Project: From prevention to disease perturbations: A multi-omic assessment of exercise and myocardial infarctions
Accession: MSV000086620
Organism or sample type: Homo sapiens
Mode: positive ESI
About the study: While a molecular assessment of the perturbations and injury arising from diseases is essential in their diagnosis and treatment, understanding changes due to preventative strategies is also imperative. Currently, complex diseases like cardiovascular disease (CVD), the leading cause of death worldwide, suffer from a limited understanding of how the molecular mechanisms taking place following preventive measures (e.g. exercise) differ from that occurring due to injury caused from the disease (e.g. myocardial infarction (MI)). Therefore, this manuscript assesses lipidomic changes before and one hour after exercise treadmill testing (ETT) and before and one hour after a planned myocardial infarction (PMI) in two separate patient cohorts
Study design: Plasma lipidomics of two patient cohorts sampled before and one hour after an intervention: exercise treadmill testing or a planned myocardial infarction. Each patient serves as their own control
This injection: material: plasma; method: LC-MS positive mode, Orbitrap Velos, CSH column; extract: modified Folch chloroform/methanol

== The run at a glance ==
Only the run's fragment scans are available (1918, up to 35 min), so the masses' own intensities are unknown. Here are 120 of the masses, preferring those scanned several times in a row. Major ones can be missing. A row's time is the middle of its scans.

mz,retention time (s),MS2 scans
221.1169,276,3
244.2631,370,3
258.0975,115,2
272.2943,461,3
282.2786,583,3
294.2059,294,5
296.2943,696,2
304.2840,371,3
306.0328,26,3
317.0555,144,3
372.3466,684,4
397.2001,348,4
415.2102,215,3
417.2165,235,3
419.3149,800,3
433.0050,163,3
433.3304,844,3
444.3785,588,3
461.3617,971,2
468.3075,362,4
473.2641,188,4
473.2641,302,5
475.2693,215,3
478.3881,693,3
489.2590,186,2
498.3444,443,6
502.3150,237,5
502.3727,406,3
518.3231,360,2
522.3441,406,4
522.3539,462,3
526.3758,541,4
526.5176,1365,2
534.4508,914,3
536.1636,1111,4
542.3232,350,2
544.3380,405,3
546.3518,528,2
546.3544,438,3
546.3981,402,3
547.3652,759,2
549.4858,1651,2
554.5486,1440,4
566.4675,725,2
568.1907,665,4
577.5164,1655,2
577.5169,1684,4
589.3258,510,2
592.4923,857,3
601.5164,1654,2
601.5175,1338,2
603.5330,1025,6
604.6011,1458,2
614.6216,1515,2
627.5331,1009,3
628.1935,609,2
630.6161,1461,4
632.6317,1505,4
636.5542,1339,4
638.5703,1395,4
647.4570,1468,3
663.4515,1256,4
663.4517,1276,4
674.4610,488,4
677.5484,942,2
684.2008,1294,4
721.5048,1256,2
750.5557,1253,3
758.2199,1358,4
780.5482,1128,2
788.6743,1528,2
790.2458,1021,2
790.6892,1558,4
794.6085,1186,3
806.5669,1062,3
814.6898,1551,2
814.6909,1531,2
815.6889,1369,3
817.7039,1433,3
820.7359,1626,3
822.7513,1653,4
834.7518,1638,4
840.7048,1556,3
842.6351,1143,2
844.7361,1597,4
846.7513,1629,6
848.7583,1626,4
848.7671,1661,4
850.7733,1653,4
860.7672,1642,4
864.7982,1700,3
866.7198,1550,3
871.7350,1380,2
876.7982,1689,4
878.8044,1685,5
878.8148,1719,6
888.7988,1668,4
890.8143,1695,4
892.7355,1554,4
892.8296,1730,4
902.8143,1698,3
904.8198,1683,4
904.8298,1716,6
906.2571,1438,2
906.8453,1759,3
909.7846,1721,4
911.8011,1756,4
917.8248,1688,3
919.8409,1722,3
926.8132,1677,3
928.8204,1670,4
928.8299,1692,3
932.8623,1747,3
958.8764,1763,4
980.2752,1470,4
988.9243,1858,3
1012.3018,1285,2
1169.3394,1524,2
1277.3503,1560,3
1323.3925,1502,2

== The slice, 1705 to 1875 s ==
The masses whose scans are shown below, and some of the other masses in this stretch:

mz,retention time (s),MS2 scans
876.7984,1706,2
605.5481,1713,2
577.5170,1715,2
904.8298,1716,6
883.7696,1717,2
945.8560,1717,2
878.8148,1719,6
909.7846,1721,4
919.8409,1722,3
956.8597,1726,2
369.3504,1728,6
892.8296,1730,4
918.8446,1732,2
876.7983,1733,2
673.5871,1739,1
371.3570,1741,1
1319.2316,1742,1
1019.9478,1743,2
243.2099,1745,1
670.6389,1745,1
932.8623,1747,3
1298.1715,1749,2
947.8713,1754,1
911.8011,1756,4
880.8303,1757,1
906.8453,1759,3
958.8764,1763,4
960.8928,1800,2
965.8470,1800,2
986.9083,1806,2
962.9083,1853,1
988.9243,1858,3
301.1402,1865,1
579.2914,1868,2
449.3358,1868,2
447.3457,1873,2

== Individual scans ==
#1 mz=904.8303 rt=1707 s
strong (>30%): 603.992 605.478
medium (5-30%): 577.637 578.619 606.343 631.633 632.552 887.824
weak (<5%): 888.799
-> Tentative composition C57H110NO6+. Some main peaks are unassigned, so the spectrum may be mixed.

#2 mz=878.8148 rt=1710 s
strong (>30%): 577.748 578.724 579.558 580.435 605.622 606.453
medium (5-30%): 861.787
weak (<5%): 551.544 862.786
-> Ion formula C55H108NO6+; adduct and structure open.

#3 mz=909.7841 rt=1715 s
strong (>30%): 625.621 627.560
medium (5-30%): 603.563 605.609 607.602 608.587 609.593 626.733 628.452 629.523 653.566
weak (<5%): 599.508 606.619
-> Ion formula C57H106NaO6+; adduct and structure open. A better scan would help confirm this.

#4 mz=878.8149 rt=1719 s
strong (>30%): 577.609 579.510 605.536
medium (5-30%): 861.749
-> Tentative composition C55H108NO6+.

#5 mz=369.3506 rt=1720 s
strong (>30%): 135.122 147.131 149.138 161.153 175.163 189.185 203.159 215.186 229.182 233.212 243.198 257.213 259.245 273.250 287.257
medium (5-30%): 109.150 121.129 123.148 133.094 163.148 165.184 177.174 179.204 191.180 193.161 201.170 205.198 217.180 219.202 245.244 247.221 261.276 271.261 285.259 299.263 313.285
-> Tentative composition C27H45+. A better scan would help confirm this. Some main peaks are unassigned, so the spectrum may be mixed.

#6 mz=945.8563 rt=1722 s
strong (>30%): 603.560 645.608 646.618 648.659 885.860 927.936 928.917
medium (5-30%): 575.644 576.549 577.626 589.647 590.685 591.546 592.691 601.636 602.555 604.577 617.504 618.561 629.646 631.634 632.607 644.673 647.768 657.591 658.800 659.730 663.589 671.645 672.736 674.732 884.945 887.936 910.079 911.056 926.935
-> Ion formula C59H113N2O6+; adduct and structure open. Another ion of the same compound would help confirm this.

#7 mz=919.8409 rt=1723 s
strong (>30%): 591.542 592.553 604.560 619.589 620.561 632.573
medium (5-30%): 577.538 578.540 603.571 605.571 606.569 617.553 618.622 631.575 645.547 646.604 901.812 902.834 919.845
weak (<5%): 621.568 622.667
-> Tentative composition C57H111N2O6+. A better scan would help confirm this.
Assigned peaks:
- 919.845 C57H111N2O6+ precursor
- 632.573 C41H76O4+•
- 631.575 C40H75N2O3+
- 620.561 C39H74NO4+
- 617.553 C40H73O4+
- 603.571 C40H75O3+

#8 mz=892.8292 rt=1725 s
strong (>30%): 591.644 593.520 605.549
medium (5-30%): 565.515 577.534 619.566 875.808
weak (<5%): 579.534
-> Lipid: TG 53:1 (C56H106O6, [M+NH4]+). Only the total of carbons and double bonds is known.
Assigned peaks:
- 875.808 C56H107O6+ (loss of NH3)
- 619.566 C40H75O4+
- 605.549 C39H73O4+
- 591.644 C41H83O+

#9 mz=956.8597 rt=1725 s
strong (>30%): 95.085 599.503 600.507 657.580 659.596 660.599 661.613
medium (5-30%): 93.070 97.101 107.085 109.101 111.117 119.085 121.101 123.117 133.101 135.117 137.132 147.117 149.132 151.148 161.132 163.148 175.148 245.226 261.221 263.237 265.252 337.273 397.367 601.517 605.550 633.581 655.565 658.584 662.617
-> Lipid: TG 58:4 (C61H110O6, [M+NH4]+).
Assigned peaks:
- 661.613 C43H81O4+
- 659.596 C43H79O4+
- 657.580 C43H77O4+
- 655.565 C43H75O4+
- 633.581 C41H77O4+
- 605.550 C39H73O4+
- 601.517 C39H69O4+
- 599.503 C39H67O4+
- 397.367 C25H49O3+
- 337.273 C21H37O3+
- 265.252 C18H33O+
- 263.237 C18H31O+
- 261.221 C18H29O+
- 245.226 C18H29+
- 175.148 C13H19+
- 163.148 C12H19+
- 161.132 C12H17+
- 151.148 C11H19+
- 149.132 C11H17+
- 147.117 C11H15+
- 137.132 C10H17+
- 135.117 C10H15+
- 133.101 C10H13+
- 123.117 C9H15+
- 121.101 C9H13+
- 119.085 C9H11+
- 111.117 C8H15+
- 109.101 C8H13+
- 107.085 C8H11+
- 97.101 C7H13+
- 95.085 C7H11+
- 93.070 C7H9+

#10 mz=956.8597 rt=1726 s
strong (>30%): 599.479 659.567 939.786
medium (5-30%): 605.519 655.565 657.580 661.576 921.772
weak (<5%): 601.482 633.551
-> Tentative composition C61H114NO6+. Some main peaks are unassigned, so the spectrum may be mixed.

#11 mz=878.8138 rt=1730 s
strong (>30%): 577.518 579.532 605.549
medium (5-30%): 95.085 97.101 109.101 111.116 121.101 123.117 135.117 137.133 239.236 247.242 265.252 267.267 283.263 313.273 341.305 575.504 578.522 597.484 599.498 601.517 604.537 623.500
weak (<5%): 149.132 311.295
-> triacylglycerol; TG 52:1; C55H104O6; [M+NH4]+.
Assigned peaks:
- 605.549 C39H73O4+
- 579.532 C37H71O4+
- 577.518 C37H69O4+
- 341.305 C21H41O3+
- 313.273 C19H37O3+
- 311.295 C20H39O2+
- 283.263 C18H35O2+
- 267.267 C18H35O+
- 265.252 C18H33O+
- 247.242 C18H31+
- 239.236 C16H31O+
- 149.132 C11H17+
- 137.133 C10H17+
- 135.117 C10H15+
- 123.117 C9H15+
- 121.101 C9H13+
- 111.116 C8H15+
- 109.101 C8H13+
- 97.101 C7H13+
- 95.085 C7H11+

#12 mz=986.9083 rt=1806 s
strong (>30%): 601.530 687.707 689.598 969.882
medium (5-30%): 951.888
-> Ion formula C63H120NO6+; adduct and structure open.
Assigned peaks:
- 969.882 C63H117O6+ (loss of NH3)
- 689.598 C43H79NO5+•

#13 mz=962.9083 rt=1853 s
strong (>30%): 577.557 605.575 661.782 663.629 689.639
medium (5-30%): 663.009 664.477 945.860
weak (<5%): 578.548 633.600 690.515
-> Ion formula C61H120NO6+; adduct and structure open.
Assigned peaks:
- 663.629 C43H83O4+
- 577.557 C38H73O3+

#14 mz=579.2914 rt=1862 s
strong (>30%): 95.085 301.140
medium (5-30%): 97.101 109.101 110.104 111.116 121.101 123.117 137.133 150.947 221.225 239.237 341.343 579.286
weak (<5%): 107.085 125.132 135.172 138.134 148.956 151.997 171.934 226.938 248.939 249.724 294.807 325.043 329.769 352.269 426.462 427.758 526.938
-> Tentative composition C32H44NaO8+.
Assigned peaks:
- 579.286 C32H44NaO8+ precursor
- 301.140 C16H22NaO4+
- 239.237 C16H31O+
- 137.133 C10H17+
- 123.117 C9H15+
- 121.101 C9H13+
- 111.116 C8H15+
- 109.101 C8H13+
- 107.085 C8H11+
- 97.101 C7H13+
- 95.085 C7H11+

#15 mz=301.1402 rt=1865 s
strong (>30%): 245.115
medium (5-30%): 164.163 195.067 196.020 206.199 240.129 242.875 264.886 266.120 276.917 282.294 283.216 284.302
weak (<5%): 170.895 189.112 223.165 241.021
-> Ion formula C16H22NaO4+; adduct and structure open.

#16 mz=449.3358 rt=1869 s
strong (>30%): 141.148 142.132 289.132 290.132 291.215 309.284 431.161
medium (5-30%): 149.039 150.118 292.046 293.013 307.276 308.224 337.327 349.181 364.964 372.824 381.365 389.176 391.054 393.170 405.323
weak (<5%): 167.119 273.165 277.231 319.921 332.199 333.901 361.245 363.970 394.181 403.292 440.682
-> Tentative composition C26H45N2O4+. A better scan would help confirm this. Some main peaks are unassigned, so the spectrum may be mixed.

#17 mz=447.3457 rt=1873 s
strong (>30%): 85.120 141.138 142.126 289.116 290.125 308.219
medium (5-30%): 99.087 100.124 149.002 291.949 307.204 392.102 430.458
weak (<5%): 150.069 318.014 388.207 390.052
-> Tentative composition C28H47O4+. A better scan would help confirm this. Some main peaks are unassigned, so the spectrum may be mixed.

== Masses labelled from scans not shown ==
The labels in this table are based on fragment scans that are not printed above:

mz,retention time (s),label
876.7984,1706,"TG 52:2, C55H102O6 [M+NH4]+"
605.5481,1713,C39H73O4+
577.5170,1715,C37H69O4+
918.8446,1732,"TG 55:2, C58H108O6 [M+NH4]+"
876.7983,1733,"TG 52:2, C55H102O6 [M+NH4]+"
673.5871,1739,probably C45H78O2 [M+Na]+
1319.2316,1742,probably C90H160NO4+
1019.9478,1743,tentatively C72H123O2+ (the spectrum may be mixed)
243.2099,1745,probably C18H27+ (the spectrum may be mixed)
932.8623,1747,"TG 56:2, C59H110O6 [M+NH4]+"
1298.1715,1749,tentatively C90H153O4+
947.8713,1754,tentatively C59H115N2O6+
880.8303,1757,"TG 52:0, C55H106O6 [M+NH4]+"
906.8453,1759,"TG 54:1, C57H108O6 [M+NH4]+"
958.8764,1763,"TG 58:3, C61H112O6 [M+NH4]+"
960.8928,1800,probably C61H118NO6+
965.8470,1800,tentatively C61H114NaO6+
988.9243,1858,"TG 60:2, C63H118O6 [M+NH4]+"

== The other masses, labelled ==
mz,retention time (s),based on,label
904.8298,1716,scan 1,tentatively C57H110NO6+ (the spectrum may be mixed)
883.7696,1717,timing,probably [M+Na]+ of the molecule that gives 878.8148 (TG 52:1)
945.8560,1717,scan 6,probably C59H113N2O6+
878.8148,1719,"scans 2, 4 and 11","TG 52:1, C55H104O6 [M+NH4]+"
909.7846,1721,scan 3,probably C57H106NaO6+
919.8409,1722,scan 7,tentatively C57H111N2O6+
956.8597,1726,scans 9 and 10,"TG 58:4, C61H110O6 [M+NH4]+"
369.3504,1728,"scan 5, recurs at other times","tentatively C27H45+ (the spectrum may be mixed) (perhaps background, or a peak's tail)"
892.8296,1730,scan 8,"TG 53:1, C56H106O6 [M+NH4]+"
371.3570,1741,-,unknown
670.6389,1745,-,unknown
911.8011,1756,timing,probably [M+Na]+ of the molecule that gives 906.8453 (TG 54:1)
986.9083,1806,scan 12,C63H120NO6+
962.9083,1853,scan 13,C61H120NO6+
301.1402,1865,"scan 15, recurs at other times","probably C16H22NaO4+ (perhaps background, or a peak's tail)"
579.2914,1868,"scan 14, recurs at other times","tentatively C32H44NaO8+ (perhaps background, or a peak's tail)"
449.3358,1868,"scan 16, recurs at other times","tentatively C26H45N2O4+ (the spectrum may be mixed) (perhaps background, or a peak's tail)"
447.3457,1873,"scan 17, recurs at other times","tentatively C28H47O4+ (the spectrum may be mixed) (perhaps background, or a peak's tail)"

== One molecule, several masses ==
- At 1719 s, 2 masses probably come from one molecule, TG 52:1 (C55H104O6): 878.8148 [M+NH4]+ and 883.7696 [M+Na]+.
- At 1759 s, 2 masses probably come from one molecule, TG 54:1 (C57H108O6): 906.8453 [M+NH4]+ and 911.8011 [M+Na]+.